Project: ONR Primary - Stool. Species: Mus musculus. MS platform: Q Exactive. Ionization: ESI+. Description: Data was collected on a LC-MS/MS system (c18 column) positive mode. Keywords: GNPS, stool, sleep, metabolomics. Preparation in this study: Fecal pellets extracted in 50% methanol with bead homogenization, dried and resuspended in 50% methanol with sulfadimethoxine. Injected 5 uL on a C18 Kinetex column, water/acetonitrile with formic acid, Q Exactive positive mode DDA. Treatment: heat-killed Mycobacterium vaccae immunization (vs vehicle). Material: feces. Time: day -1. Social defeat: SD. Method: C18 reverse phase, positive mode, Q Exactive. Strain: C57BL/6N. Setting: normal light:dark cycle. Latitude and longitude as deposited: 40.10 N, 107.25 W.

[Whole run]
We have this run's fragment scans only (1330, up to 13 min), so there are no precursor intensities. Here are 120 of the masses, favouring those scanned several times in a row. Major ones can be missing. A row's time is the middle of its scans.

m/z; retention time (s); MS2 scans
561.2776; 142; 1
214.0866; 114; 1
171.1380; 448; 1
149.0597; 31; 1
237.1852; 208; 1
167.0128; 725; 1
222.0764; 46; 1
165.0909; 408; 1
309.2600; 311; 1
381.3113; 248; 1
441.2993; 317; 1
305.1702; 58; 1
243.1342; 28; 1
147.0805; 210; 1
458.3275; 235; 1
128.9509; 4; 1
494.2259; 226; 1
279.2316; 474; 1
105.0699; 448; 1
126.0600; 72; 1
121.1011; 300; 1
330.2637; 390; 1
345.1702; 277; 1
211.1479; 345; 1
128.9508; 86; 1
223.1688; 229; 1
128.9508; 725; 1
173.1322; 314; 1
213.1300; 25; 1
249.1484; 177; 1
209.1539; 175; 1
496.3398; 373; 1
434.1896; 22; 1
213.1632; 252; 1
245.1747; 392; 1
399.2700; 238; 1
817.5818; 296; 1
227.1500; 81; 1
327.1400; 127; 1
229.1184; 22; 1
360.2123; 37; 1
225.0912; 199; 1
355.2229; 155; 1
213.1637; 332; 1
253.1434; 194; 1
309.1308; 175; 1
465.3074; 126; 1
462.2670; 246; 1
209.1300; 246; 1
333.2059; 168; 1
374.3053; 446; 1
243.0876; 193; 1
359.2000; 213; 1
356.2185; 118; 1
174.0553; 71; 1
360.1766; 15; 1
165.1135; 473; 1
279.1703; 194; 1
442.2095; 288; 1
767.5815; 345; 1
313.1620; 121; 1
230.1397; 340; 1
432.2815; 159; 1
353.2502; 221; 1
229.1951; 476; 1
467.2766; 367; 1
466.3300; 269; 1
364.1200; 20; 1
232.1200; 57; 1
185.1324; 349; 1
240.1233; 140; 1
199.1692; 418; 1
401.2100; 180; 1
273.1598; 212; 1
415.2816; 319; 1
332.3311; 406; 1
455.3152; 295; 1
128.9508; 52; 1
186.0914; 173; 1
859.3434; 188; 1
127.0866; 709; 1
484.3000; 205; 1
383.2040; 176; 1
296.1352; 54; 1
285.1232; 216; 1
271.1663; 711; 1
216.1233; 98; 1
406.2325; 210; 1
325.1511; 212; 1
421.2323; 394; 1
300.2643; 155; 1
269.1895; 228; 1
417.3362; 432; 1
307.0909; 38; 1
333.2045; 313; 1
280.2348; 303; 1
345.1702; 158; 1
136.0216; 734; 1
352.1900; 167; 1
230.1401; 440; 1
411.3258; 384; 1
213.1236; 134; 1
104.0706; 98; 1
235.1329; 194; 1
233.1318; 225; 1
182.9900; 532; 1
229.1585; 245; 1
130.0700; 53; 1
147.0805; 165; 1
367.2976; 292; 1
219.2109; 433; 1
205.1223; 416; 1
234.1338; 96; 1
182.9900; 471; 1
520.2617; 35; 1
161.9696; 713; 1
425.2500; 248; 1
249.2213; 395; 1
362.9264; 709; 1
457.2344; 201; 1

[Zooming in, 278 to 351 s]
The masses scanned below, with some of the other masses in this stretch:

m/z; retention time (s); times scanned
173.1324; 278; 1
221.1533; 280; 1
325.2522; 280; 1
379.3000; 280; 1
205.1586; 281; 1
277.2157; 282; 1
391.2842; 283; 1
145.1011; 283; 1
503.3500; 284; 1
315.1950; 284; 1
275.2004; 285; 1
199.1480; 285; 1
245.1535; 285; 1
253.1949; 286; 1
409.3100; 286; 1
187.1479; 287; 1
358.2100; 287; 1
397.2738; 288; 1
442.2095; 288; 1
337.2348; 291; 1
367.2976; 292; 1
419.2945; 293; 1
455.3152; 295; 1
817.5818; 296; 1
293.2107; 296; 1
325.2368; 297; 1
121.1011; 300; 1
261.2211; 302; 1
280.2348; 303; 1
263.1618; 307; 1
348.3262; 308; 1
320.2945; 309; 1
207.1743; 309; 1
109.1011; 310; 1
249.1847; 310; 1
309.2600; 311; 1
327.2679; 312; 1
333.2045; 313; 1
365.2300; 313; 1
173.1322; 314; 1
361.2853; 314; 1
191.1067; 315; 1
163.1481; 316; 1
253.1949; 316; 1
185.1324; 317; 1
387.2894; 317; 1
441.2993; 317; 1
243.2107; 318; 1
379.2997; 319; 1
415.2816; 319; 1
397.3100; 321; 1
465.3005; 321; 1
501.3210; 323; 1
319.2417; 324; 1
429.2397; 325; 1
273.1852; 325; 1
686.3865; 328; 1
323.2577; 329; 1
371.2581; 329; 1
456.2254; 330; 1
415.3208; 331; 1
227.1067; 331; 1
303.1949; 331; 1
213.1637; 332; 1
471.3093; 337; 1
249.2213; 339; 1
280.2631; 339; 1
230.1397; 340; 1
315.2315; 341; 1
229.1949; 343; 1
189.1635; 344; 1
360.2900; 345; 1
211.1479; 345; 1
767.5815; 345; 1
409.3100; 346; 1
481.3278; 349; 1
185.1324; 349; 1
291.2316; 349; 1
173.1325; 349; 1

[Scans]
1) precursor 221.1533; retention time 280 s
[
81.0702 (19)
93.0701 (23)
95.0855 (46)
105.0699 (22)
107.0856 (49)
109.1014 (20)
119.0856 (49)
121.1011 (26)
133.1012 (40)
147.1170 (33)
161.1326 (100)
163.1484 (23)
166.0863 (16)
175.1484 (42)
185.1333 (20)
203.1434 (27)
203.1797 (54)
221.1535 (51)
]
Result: Ion formula C14H21O2+; adduct and structure open.
Peaks:
81.0702 = C6H9+ loss of C8H12O2
93.0701 = C7H9+ loss of C7H12O2
95.0855 = C7H11+ loss of C7H10O2
105.0699 = C8H9+ loss of C6H12O2
107.0856 = C8H11+ loss of C6H10O2
109.1014 = C8H13+ loss of C6H8O2
119.0856 = C9H11+ loss of C5H10O2
121.1011 = C9H13+ loss of C5H8O2
133.1012 = C10H13+ loss of C4H8O2
147.1170 = C11H15+ loss of C3H6O2
161.1326 = C12H17+ loss of C2H4O2
163.1484 = C12H19+ loss of C2H2O2
175.1484 = C13H19+ loss of CH2O2
185.1333 = C14H17+ loss of 2 H2O
203.1434 = C14H19O+ loss of H2O
221.1535 = C14H21O2+ (precursor)

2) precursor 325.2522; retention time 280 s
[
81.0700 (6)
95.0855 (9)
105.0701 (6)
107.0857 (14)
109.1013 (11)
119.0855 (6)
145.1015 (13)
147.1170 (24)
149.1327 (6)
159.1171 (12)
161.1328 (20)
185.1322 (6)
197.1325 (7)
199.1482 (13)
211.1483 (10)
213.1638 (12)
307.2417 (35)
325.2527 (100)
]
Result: Ion formula C23H33O+; adduct and structure open.
Peaks:
81.0700 = C6H9+
95.0855 = C7H11+
105.0701 = C8H9+
107.0857 = C8H11+
109.1013 = C8H13+
119.0855 = C9H11+
145.1015 = C11H13+ loss of C12H20O
147.1170 = C11H15+ loss of C12H18O
149.1327 = C11H17+ loss of C12H16O
159.1171 = C12H15+ loss of C11H18O
161.1328 = C12H17+ loss of C11H16O
185.1322 = C14H17+ loss of C9H16O
197.1325 = C15H17+ loss of C8H16O
199.1482 = C15H19+ loss of C8H14O
211.1483 = C16H19+ loss of C7H14O
213.1638 = C16H21+ loss of C7H12O
307.2417 = C23H31+ loss of H2O
325.2527 = C23H33O+ (precursor)
Ranked candidates:
0.09 CC12CCC(O)CC1CCC1C2CCC23CC4CC4C(=O)C2CCC13 as [M+H-H2O]+
0.04 CC12CCC3C(C(=O)CC4CCCCC43C)C1CCC2CCCC(=O)O as [M+H-2H2O]+
0.87 not listed

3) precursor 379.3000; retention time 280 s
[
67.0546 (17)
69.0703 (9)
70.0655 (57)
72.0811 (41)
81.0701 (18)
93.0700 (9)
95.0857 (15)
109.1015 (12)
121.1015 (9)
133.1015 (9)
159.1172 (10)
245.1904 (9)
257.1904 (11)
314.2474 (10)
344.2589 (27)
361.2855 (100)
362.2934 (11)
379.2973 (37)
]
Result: Fragments with one fitting formula: 159.1172 C12H15+, 133.1015 C10H13+, 121.1015 C9H13+, 109.1015 C8H13+, 95.0857 C7H11+, 93.0700 C7H9+, 81.0701 C6H9+, 72.0811 C4H10N+, 70.0655 C4H8N+, 69.0703 C5H9+, 67.0546 C5H7+. Commonly read as 70.0655 (proline immonium), though other structures fit.

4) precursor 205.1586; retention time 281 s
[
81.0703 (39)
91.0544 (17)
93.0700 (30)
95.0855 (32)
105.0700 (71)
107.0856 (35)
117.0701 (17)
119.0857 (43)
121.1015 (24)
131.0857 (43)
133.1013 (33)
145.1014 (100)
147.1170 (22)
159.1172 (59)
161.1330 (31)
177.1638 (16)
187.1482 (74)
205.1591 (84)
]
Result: Ion formula C14H21O+; adduct and structure open.
Peaks:
81.0703 = C6H9+ loss of C8H12O
91.0544 = C7H7+ loss of C7H14O
93.0700 = C7H9+ loss of C7H12O
95.0855 = C7H11+ loss of C7H10O
105.0700 = C8H9+ loss of C6H12O
107.0856 = C8H11+ loss of C6H10O
117.0701 = C9H9+ loss of C5H12O
119.0857 = C9H11+ loss of C5H10O
121.1015 = C9H13+ loss of C5H8O
131.0857 = C10H11+ loss of C4H10O
133.1013 = C10H13+ loss of C4H8O
145.1014 = C11H13+ loss of C3H8O
147.1170 = C11H15+ loss of C3H6O
159.1172 = C12H15+ loss of C2H6O
161.1330 = C12H17+ loss of C2H4O
177.1638 = C13H21+ loss of CO
187.1482 = C14H19+ loss of H2O
205.1591 = C14H21O+ (precursor)

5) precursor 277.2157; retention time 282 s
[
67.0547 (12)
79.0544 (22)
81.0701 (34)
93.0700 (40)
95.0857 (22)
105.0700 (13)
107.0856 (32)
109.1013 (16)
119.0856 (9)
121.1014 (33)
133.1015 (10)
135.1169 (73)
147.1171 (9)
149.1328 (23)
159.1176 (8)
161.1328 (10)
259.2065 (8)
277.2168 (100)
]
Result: Ion formula C18H29O2+; adduct and structure open. Likely class: Fatty Acyls.
Peaks:
67.0547 = C5H7+
79.0544 = C6H7+ loss of C12H22O2
81.0701 = C6H9+ loss of C12H20O2
93.0700 = C7H9+ loss of C11H20O2
95.0857 = C7H11+ loss of C11H18O2
105.0700 = C8H9+ loss of C10H20O2
107.0856 = C8H11+ loss of C10H18O2
109.1013 = C8H13+ loss of C10H16O2
119.0856 = C9H11+ loss of C9H18O2
121.1014 = C9H13+ loss of C9H16O2
133.1015 = C10H13+ loss of C8H16O2
135.1169 = C10H15+ loss of C8H14O2
147.1171 = C11H15+ loss of C7H14O2
149.1328 = C11H17+ loss of C7H12O2
159.1176 = C12H15+ loss of C6H14O2
161.1328 = C12H17+ loss of C6H12O2
259.2065 = C18H27O+ loss of H2O
277.2168 = C18H29O2+ (precursor)

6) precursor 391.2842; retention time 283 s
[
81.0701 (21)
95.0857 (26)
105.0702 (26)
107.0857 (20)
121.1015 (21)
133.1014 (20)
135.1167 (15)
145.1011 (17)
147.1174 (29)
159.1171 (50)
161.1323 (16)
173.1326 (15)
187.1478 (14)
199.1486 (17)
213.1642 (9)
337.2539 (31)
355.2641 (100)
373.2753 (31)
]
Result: Ion formula C24H39O4+; adduct and structure open.
Peaks:
81.0701 = C6H9+
95.0857 = C7H11+
105.0702 = C8H9+
107.0857 = C8H11+
121.1015 = C9H13+
133.1014 = C10H13+
135.1167 = C10H15+
145.1011 = C11H13+
147.1174 = C11H15+
159.1171 = C12H15+
161.1323 = C12H17+
173.1326 = C13H17+
187.1478 = C14H19+
199.1486 = C15H19+ loss of C9H20O4
213.1642 = C16H21+ loss of C8H18O4
337.2539 = C24H33O+ loss of 3 H2O
355.2641 = C24H35O2+ loss of 2 H2O
373.2753 = C24H37O3+ loss of H2O

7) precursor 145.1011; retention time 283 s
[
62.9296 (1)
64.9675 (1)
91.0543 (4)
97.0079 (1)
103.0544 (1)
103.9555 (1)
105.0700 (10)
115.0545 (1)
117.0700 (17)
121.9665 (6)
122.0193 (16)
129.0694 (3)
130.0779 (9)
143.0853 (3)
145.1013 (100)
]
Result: Ion formula C11H13+; adduct and structure open.
Peaks:
91.0543 = C7H7+ loss of C4H6
105.0700 = C8H9+ loss of C3H4
115.0545 = C9H7+ loss of C2H6
117.0700 = C9H9+ loss of C2H4
129.0694 = C10H9+ loss of CH4
130.0779 = C10H10+•
145.1013 = C11H13+ (precursor)

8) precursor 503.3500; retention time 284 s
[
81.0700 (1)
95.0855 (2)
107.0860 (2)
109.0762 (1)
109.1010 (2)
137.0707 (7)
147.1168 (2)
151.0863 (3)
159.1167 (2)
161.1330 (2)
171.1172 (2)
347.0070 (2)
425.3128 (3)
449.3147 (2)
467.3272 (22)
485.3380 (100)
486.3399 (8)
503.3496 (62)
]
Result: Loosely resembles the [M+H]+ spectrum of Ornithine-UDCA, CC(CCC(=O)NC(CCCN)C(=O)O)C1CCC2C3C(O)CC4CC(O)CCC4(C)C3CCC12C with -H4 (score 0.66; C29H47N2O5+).

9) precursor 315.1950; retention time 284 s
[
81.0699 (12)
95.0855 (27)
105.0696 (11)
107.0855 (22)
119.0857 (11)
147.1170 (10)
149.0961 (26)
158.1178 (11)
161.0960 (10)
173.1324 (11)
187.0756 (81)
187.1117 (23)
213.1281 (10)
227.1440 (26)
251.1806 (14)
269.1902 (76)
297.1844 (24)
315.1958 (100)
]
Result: Ion formula C20H27O3+; adduct and structure open.
Peaks:
81.0699 = C6H9+
95.0855 = C7H11+
105.0696 = C8H9+
107.0855 = C8H11+
119.0857 = C9H11+ loss of C11H16O3
147.1170 = C11H15+ loss of C9H12O3
149.0961 = C10H13O+ loss of C10H14O2
161.0960 = C11H13O+ loss of C9H14O2
173.1324 = C13H17+ loss of C7H10O3
187.0756 = C12H11O2+ loss of C8H16O
187.1117 = C13H15O+ loss of C7H12O2
213.1281 = C15H17O+ loss of C5H10O2
227.1440 = C16H19O+ loss of C4H8O2
251.1806 = C19H23+ loss of CH2O2 + H2O
269.1902 = C19H25O+ loss of CH2O2
297.1844 = C20H25O2+ loss of H2O
315.1958 = C20H27O3+ (precursor)

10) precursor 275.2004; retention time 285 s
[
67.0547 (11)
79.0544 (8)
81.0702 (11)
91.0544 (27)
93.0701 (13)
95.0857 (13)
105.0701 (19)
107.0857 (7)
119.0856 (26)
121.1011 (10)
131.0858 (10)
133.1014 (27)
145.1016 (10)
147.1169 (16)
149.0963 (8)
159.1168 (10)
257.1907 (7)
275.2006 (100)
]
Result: Ion formula C18H27O2+; adduct and structure open.
Peaks:
67.0547 = C5H7+
79.0544 = C6H7+ loss of C12H20O2
81.0702 = C6H9+ loss of C12H18O2
91.0544 = C7H7+ loss of C11H20O2
93.0701 = C7H9+ loss of C11H18O2
95.0857 = C7H11+ loss of C11H16O2
105.0701 = C8H9+ loss of C10H18O2
107.0857 = C8H11+ loss of C10H16O2
119.0856 = C9H11+ loss of C9H16O2
121.1011 = C9H13+ loss of C9H14O2
131.0858 = C10H11+ loss of C8H16O2
133.1014 = C10H13+ loss of C8H14O2
145.1016 = C11H13+ loss of C7H14O2
147.1169 = C11H15+ loss of C7H12O2
149.0963 = C10H13O+ loss of C8H14O
159.1168 = C12H15+ loss of C6H12O2
257.1907 = C18H25O+ loss of H2O
275.2006 = C18H27O2+ (precursor)

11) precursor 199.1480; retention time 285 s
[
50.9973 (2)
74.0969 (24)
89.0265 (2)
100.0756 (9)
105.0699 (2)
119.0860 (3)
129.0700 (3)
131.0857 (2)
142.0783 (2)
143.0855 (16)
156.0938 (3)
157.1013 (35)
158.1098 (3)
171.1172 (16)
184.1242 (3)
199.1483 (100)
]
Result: Ion formula C15H19+; adduct and structure open. May be an in-source fragment.
Peaks:
105.0699 = C8H9+ loss of C7H10
119.0860 = C9H11+ loss of C6H8
129.0700 = C10H9+ loss of C5H10
131.0857 = C10H11+ loss of C5H8
143.0855 = C11H11+ loss of C4H8
157.1013 = C12H13+ loss of C3H6
171.1172 = C13H15+ loss of C2H4
199.1483 = C15H19+ (precursor)

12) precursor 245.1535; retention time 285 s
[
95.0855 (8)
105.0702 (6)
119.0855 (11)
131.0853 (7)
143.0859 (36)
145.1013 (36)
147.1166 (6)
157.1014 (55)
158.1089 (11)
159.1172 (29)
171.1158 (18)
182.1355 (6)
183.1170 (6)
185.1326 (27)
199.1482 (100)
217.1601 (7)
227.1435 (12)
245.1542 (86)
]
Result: Ion formula C16H21O2+; adduct and structure open.
Peaks:
95.0855 = C7H11+ loss of C9H10O2
105.0702 = C8H9+ loss of C8H12O2
119.0855 = C9H11+ loss of C7H10O2
131.0853 = C10H11+ loss of C6H10O2
143.0859 = C11H11+ loss of C5H10O2
145.1013 = C11H13+ loss of C5H8O2
147.1166 = C11H15+ loss of C5H6O2
157.1014 = C12H13+ loss of C4H8O2
158.1089 = C12H14+•
159.1172 = C12H15+ loss of C4H6O2
183.1170 = C14H15+ loss of C2H6O2
185.1326 = C14H17+ loss of C2H4O2
199.1482 = C15H19+ loss of CH2O2
227.1435 = C16H19O+ loss of H2O
245.1542 = C16H21O2+ (precursor)

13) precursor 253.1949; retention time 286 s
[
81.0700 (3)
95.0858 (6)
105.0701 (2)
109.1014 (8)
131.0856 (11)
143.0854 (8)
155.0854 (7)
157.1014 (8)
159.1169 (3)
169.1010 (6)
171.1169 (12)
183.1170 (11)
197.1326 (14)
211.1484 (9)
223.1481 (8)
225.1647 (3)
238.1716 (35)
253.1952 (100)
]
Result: Ion formula C19H25+; adduct and structure open.
Peaks:
81.0700 = C6H9+ loss of C13H16
95.0858 = C7H11+ loss of C12H14
105.0701 = C8H9+ loss of C11H16
109.1014 = C8H13+ loss of C11H12
131.0856 = C10H11+ loss of C9H14
143.0854 = C11H11+ loss of C8H14
155.0854 = C12H11+ loss of C7H14
157.1014 = C12H13+ loss of C7H12
159.1169 = C12H15+ loss of C7H10
169.1010 = C13H13+ loss of C6H12
171.1169 = C13H15+ loss of C6H10
183.1170 = C14H15+ loss of C5H10
197.1326 = C15H17+ loss of C4H8
211.1484 = C16H19+ loss of C3H6
223.1481 = C17H19+ loss of C2H6
225.1647 = C17H21+ loss of C2H4
238.1716 = C18H22+•
253.1952 = C19H25+ (precursor)

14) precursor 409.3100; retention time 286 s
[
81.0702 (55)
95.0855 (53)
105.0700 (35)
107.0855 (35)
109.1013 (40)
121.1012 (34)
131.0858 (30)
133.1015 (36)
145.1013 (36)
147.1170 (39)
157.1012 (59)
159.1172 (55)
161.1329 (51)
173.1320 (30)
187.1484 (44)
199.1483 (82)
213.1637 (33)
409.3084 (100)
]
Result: Ion formula C28H41O2+; adduct and structure open.
Peaks:
81.0702 = C6H9+
95.0855 = C7H11+
105.0700 = C8H9+
107.0855 = C8H11+
109.1013 = C8H13+
121.1012 = C9H13+
131.0858 = C10H11+
133.1015 = C10H13+
145.1013 = C11H13+
147.1170 = C11H15+
157.1012 = C12H13+
159.1172 = C12H15+
161.1329 = C12H17+
173.1320 = C13H17+
187.1484 = C14H19+
199.1483 = C15H19+
213.1637 = C16H21+ loss of C12H20O2
409.3084 = C28H41O2+ (precursor)

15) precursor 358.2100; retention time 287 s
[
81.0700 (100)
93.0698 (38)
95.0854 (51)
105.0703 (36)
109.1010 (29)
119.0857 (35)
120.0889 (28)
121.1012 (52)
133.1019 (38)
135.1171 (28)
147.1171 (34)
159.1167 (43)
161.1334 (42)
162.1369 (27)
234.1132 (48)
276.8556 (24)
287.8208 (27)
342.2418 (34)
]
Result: Fragments with one fitting formula: 161.1334 C12H17+, 159.1167 C12H15+, 147.1171 C11H15+, 135.1171 C10H15+, 133.1019 C10H13+, 121.1012 C9H13+, 119.0857 C9H11+, 109.1010 C8H13+, 105.0703 C8H9+, 95.0854 C7H11+, 93.0698 C7H9+, 81.0700 C6H9+.

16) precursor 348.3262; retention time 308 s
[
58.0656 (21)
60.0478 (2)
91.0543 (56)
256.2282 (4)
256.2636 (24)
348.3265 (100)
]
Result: Ion formula C23H42NO+; adduct and structure open. Likely class: Benzene and substituted derivatives.
Peaks:
58.0656 = C3H8N+
91.0543 = C7H7+
256.2636 = C16H34NO+ loss of C7H8
348.3265 = C23H42NO+ (precursor)

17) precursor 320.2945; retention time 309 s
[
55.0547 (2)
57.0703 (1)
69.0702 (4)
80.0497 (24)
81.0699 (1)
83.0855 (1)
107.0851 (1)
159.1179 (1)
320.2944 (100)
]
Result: Ion C21H38NO+, likely [M]+ of C21H38NO; structure open. Likely class: Pyridines and derivatives.
Peaks:
55.0547 = C4H7+
57.0703 = C4H9+
69.0702 = C5H9+
80.0497 = C5H6N+
320.2944 = C21H38NO+ (precursor)
Ranked candidates for C21H38NO [M]+:
0.16 16-pyridin-1-ium-1-ylhexadecan-1-ol, OCCCCCCCCCCCCCCCC[n+]1ccccc1
0.84 not listed

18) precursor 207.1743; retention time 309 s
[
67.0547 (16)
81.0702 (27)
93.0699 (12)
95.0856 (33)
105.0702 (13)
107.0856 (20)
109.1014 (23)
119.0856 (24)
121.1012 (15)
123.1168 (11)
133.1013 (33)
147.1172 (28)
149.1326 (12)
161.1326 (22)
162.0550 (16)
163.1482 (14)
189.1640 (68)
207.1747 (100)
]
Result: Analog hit: b-Caryophyllene oxide | C=C1CCC2OC2(C)CCC2C1CC2(C)C | [M+H]+ | delta -14.0157 | -CH2. Ion C14H23O+, neutral C14H22O. Likely change: one CH2 fewer (demethylated form or lower homolog). The link is tentative.
Peaks:
67.0547 = C5H7+ loss of C9H16O
81.0702 = C6H9+ loss of C8H14O
93.0699 = C7H9+ loss of C7H14O
95.0856 = C7H11+ loss of C7H12O
105.0702 = C8H9+ loss of C6H14O
107.0856 = C8H11+ loss of C6H12O
109.1014 = C8H13+ loss of C6H10O
119.0856 = C9H11+ loss of C5H12O
121.1012 = C9H13+ loss of C5H10O
123.1168 = C9H15+ loss of C5H8O
133.1013 = C10H13+ loss of C4H10O
147.1172 = C11H15+ loss of C3H8O
149.1326 = C11H17+ loss of C3H6O
161.1326 = C12H17+ loss of C2H6O
163.1482 = C12H19+ loss of C2H4O
189.1640 = C14H21+ loss of H2O
207.1747 = C14H23O+ (precursor)

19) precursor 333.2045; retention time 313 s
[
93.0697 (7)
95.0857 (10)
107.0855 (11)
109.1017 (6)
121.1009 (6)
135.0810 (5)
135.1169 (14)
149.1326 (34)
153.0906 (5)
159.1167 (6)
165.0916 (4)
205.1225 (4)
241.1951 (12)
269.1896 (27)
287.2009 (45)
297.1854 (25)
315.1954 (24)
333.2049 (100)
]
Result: Level 3: related to the [M+H]+ ion of Steviol, C=C1CC23CCC4C(C)(C(=O)O)CCCC4(C)C2CCC1(O)C3, with +O -H2 (+13.9793 Da). Ion C20H29O4+, neutral C20H28O4. Treat the relationship as a lead only.
Peaks:
95.0857 = C7H11+
107.0855 = C8H11+
109.1017 = C8H13+
121.1009 = C9H13+
135.0810 = C9H11O+ loss of C11H18O3
135.1169 = C10H15+ loss of C10H14O4
149.1326 = C11H17+ loss of C9H12O4
153.0906 = C9H13O2+ loss of C11H16O2
159.1167 = C12H15+ loss of C8H14O4
205.1225 = C13H17O2+ loss of C7H12O2
241.1951 = C18H25+ loss of C2H4O4
269.1896 = C19H25O+ loss of CH2O2 + H2O
287.2009 = C19H27O2+ loss of CH2O2
297.1854 = C20H25O2+ loss of 2 H2O
315.1954 = C20H27O3+ loss of H2O
333.2049 = C20H29O4+ (precursor)

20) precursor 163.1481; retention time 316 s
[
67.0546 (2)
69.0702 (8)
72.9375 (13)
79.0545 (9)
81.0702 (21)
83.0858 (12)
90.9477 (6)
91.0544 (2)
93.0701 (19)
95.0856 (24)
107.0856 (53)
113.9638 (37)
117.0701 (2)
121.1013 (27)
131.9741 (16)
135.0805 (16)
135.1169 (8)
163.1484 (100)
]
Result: Ion formula C12H19+; adduct and structure open.
Peaks:
69.0702 = C5H9+ loss of C7H10
79.0545 = C6H7+ loss of C6H12
81.0702 = C6H9+ loss of C6H10
83.0858 = C6H11+ loss of C6H8
93.0701 = C7H9+ loss of C5H10
95.0856 = C7H11+ loss of C5H8
107.0856 = C8H11+ loss of C4H8
121.1013 = C9H13+ loss of C3H6
135.1169 = C10H15+ loss of C2H4
163.1484 = C12H19+ (precursor)

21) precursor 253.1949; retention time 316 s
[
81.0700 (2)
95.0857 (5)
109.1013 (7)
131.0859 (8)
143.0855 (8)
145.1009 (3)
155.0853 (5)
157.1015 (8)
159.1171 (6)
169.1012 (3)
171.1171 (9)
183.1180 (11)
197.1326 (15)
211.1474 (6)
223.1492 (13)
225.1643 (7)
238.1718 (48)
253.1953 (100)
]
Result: Ion formula C19H25+; adduct and structure open. May be an in-source fragment.
Peaks:
81.0700 = C6H9+ loss of C13H16
95.0857 = C7H11+ loss of C12H14
109.1013 = C8H13+ loss of C11H12
131.0859 = C10H11+ loss of C9H14
143.0855 = C11H11+ loss of C8H14
145.1009 = C11H13+ loss of C8H12
155.0853 = C12H11+ loss of C7H14
157.1015 = C12H13+ loss of C7H12
159.1171 = C12H15+ loss of C7H10
169.1012 = C13H13+ loss of C6H12
171.1171 = C13H15+ loss of C6H10
197.1326 = C15H17+ loss of C4H8
211.1474 = C16H19+ loss of C3H6
223.1492 = C17H19+ loss of C2H6
225.1643 = C17H21+ loss of C2H4
238.1718 = C18H22+•
253.1953 = C19H25+ (precursor)

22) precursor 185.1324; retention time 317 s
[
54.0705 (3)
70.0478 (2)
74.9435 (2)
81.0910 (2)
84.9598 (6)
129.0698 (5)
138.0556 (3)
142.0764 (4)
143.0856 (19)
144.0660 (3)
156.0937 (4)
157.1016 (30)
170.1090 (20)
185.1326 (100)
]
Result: Ion formula C14H17+; adduct and structure open.
Peaks:
129.0698 = C10H9+ loss of C4H8
143.0856 = C11H11+ loss of C3H6
156.0937 = C12H12+•
157.1016 = C12H13+ loss of C2H4
170.1090 = C13H14+•
185.1326 = C14H17+ (precursor)

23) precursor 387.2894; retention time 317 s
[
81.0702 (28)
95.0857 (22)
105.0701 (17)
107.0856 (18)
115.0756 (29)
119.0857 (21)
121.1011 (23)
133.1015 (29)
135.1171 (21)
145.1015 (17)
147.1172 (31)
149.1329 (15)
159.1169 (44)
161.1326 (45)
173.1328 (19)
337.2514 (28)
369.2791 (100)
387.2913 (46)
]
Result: Ion formula C25H39O3+; adduct and structure open. Likely class: Steroids and steroid derivatives.
Peaks:
81.0702 = C6H9+
95.0857 = C7H11+
105.0701 = C8H9+
107.0856 = C8H11+
115.0756 = C6H11O2+
119.0857 = C9H11+
121.1011 = C9H13+
133.1015 = C10H13+
135.1171 = C10H15+
145.1015 = C11H13+
147.1172 = C11H15+
149.1329 = C11H17+
159.1169 = C12H15+
161.1326 = C12H17+
173.1328 = C13H17+
337.2514 = C24H33O+
369.2791 = C25H37O2+ loss of H2O
387.2913 = C25H39O3+ (precursor)

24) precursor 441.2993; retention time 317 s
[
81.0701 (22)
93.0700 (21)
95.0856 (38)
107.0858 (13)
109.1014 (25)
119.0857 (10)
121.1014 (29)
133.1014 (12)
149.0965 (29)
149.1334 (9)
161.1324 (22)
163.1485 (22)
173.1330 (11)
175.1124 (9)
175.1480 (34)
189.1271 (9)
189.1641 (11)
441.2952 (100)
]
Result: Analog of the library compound (COC(=O)C1(C)CCC2(C)CCC3(C)C(=C2C1)CC(=O)C1C2(C)CCC(=O)C(C)(C)C2CCC13C); mass difference -42.0470, -C3H6. So [M+H]+ of C28H40O4. Treat the relationship as a lead only.
Peaks:
81.0701 = C6H9+
93.0700 = C7H9+
95.0856 = C7H11+
107.0858 = C8H11+
109.1014 = C8H13+
119.0857 = C9H11+
121.1014 = C9H13+
133.1014 = C10H13+
149.0965 = C10H13O+
149.1334 = C11H17+
161.1324 = C12H17+
163.1485 = C12H19+
173.1330 = C13H17+
175.1124 = C12H15O+
175.1480 = C13H19+
189.1641 = C14H21+
441.2952 = C28H41O4+ (precursor)

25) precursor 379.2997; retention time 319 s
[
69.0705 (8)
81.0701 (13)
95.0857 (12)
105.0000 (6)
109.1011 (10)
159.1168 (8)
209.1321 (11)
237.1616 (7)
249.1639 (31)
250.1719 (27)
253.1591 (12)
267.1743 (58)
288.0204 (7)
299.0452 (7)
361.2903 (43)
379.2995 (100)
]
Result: Ion formula C27H39O+; adduct and structure open.
Peaks:
69.0705 = C5H9+
81.0701 = C6H9+
95.0857 = C7H11+
109.1011 = C8H13+
159.1168 = C12H15+
209.1321 = C16H17+ loss of C11H22O
249.1639 = C19H21+ loss of C8H18O
250.1719 = C19H22+•
253.1591 = C18H21O+ loss of C9H18
267.1743 = C19H23O+ loss of C8H16
361.2903 = C27H37+ loss of H2O
379.2995 = C27H39O+ (precursor)

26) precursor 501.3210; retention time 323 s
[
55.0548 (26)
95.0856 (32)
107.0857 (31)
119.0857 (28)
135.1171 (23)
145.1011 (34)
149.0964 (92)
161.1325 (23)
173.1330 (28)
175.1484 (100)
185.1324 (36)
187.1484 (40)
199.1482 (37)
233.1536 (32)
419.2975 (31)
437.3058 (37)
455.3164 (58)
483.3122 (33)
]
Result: Ion formula C30H45O6+; adduct and structure open. Likely class: Prenol lipids.
Peaks:
55.0548 = C4H7+
95.0856 = C7H11+
107.0857 = C8H11+
119.0857 = C9H11+
135.1171 = C10H15+
145.1011 = C11H13+
149.0964 = C10H13O+
161.1325 = C12H17+
173.1330 = C13H17+
175.1484 = C13H19+
185.1324 = C14H17+
187.1484 = C14H19+
199.1482 = C15H19+
233.1536 = C15H21O2+
437.3058 = C29H41O3+ loss of CH2O2 + H2O
455.3164 = C29H43O4+ loss of CH2O2
483.3122 = C30H43O5+ loss of H2O

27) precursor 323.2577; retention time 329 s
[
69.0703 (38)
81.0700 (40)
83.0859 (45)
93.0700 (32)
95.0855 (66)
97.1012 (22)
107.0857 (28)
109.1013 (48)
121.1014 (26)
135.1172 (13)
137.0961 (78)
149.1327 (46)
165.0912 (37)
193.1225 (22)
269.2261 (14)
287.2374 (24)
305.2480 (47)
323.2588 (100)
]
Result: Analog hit: FA 20:2 | [M+H]+ | delta +13.9793 | +O -H2. Formula C20H34O3, [M+H]+. The formula is firmer than the structure.
Peaks:
81.0700 = C6H9+
83.0859 = C6H11+
93.0700 = C7H9+
95.0855 = C7H11+
97.1012 = C7H13+
107.0857 = C8H11+
109.1013 = C8H13+
121.1014 = C9H13+
135.1172 = C10H15+ loss of C10H20O3
137.0961 = C9H13O+ loss of C11H22O2
149.1327 = C11H17+ loss of C9H18O3
165.0912 = C10H13O2+ loss of C10H22O
287.2374 = C20H31O+ loss of 2 H2O
305.2480 = C20H33O2+ loss of H2O
323.2588 = C20H35O3+ (precursor)

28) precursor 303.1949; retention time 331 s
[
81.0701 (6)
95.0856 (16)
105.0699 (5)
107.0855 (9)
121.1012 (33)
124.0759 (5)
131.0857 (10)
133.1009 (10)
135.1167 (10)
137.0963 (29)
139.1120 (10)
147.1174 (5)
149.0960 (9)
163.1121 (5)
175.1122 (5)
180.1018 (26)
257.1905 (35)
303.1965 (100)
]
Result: Ion C19H27O3+, likely [M+H]+ of C19H26O3; structure open.
Peaks:
81.0701 = C6H9+
95.0856 = C7H11+
105.0699 = C8H9+ loss of C11H18O3
107.0855 = C8H11+ loss of C11H16O3
121.1012 = C9H13+ loss of C10H14O3
131.0857 = C10H11+ loss of C9H16O3
133.1009 = C10H13+ loss of C9H14O3
135.1167 = C10H15+ loss of C9H12O3
137.0963 = C9H13O+ loss of C10H14O2
139.1120 = C9H15O+ loss of C10H12O2
147.1174 = C11H15+ loss of C8H12O3
149.0960 = C10H13O+ loss of C9H14O2
163.1121 = C11H15O+ loss of C8H12O2
175.1122 = C12H15O+ loss of C7H12O2
257.1905 = C18H25O+ loss of CH2O2
303.1965 = C19H27O3+ (precursor)
Ranked candidates for C19H26O3 [M+H]+:
0.13 CC1(C(=O)O)CCCC2(C)C3=CCC4CC3(CCC12)CC4=O
0.10 CC12CCCC3(COC1=O)C1CCC4CC1(CCC23)CC4=O
0.05 CC12CCCC3(OC1=O)C2CCC12CC(=O)C(CCC13C)C2
0.72 not listed

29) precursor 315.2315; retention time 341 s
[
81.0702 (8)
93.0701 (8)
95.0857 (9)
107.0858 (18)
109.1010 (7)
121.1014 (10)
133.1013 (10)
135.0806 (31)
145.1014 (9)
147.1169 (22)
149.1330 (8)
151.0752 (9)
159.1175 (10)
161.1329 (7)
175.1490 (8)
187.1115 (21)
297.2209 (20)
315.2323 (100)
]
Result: Ion formula C21H31O2+; adduct and structure open.
Peaks:
81.0702 = C6H9+
93.0701 = C7H9+
95.0857 = C7H11+
107.0858 = C8H11+
109.1010 = C8H13+
121.1014 = C9H13+ loss of C12H18O2
133.1013 = C10H13+ loss of C11H18O2
135.0806 = C9H11O+ loss of C12H20O
145.1014 = C11H13+ loss of C10H18O2
147.1169 = C11H15+ loss of C10H16O2
149.1330 = C11H17+ loss of C10H14O2
151.0752 = C9H11O2+ loss of C12H20
159.1175 = C12H15+ loss of C9H16O2
161.1329 = C12H17+ loss of C9H14O2
175.1490 = C13H19+ loss of C8H12O2
187.1115 = C13H15O+ loss of C8H16O
297.2209 = C21H29O+ loss of H2O
315.2323 = C21H31O2+ (precursor)
Ranked candidates for C21H30O2 [M+H]+:
0.09 CC12CCC3C(CCC4CCCCC43C)C1=CC=C2C(=O)CO
0.06 16-Dehydropregnenolone, CC(=O)C1=CCC2C3CC=C4CC(O)CCC4(C)C3CCC12C
0.85 not listed

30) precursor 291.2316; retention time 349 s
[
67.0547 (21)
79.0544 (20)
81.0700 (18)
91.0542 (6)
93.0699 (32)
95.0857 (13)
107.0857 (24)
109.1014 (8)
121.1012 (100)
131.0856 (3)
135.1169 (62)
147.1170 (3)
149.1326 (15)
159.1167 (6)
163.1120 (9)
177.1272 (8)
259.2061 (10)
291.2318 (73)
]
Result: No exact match. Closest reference: FA 18:3;O ([M+H-H2O]+ 277.2162), shifted by +14.0157 (+CH2). That gives C19H31O2+. Likely change: one more CH2 (methylated form or homolog). Treat the relationship as a lead only.
Peaks:
67.0547 = C5H7+
79.0544 = C6H7+
81.0700 = C6H9+
91.0542 = C7H7+
93.0699 = C7H9+ loss of C12H22O2
95.0857 = C7H11+ loss of C12H20O2
107.0857 = C8H11+ loss of C11H20O2
109.1014 = C8H13+ loss of C11H18O2
121.1012 = C9H13+ loss of C10H18O2
131.0856 = C10H11+ loss of C9H20O2
135.1169 = C10H15+ loss of C9H16O2
147.1170 = C11H15+ loss of C8H16O2
149.1326 = C11H17+ loss of C8H14O2
159.1167 = C12H15+ loss of C7H16O2
163.1120 = C11H15O+ loss of C8H16O
291.2318 = C19H31O2+ (precursor)

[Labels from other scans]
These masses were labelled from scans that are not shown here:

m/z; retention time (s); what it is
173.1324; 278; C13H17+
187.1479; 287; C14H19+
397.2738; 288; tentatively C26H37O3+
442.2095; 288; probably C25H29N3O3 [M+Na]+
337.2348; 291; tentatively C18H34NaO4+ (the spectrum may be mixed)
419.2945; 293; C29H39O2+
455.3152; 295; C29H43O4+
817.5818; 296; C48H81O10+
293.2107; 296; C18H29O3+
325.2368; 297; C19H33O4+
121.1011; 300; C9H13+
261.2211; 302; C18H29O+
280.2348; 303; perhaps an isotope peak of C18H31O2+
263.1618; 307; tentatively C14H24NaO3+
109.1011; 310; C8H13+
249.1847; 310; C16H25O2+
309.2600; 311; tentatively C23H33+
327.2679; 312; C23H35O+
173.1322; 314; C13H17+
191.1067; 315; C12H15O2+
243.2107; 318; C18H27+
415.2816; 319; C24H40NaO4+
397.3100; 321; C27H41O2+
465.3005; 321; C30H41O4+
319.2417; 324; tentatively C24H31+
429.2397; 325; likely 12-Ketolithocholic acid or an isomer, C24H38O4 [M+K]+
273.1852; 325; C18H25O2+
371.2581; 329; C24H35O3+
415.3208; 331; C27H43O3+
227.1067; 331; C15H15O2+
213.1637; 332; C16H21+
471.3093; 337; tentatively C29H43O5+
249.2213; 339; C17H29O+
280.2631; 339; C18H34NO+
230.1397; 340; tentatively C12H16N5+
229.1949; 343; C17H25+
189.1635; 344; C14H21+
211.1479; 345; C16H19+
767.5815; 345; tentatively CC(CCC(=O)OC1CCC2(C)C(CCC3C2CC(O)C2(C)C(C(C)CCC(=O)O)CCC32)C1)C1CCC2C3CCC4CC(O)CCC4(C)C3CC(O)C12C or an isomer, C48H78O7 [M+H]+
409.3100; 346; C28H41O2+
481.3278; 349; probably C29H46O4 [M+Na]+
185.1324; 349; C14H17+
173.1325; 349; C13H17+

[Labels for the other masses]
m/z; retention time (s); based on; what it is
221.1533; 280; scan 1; C14H21O2+
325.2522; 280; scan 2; C23H33O+
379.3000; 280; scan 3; unassigned
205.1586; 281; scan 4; C14H21O+
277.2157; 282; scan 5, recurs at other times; C18H29O2+ (perhaps background, or a peak's tail)
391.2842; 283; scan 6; C24H39O4+
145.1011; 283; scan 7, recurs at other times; C11H13+ (perhaps background, or a peak's tail)
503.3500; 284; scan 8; unassigned
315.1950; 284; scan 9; C20H27O3+
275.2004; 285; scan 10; C18H27O2+
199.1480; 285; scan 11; C15H19+
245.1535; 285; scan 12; C16H21O2+
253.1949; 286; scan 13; C19H25+
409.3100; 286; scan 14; C28H41O2+
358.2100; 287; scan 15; unassigned
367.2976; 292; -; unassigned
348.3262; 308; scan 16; C23H42NO+
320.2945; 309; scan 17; probably C21H38NO [M]+
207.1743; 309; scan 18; probably C14H22O [M+H]+
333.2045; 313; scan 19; probably C20H28O4 [M+H]+
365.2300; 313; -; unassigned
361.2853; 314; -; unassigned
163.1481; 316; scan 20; C12H19+
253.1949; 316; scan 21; C19H25+
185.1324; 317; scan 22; C14H17+
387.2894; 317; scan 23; C25H39O3+
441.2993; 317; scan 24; probably C28H40O4 [M+H]+
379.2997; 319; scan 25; C27H39O+
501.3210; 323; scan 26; C30H45O6+
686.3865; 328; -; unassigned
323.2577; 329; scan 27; probably C20H34O3 [M+H]+
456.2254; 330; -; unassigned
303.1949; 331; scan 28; probably C19H26O3 [M+H]+
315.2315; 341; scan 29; C21H31O2+
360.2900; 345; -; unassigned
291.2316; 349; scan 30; C19H31O2+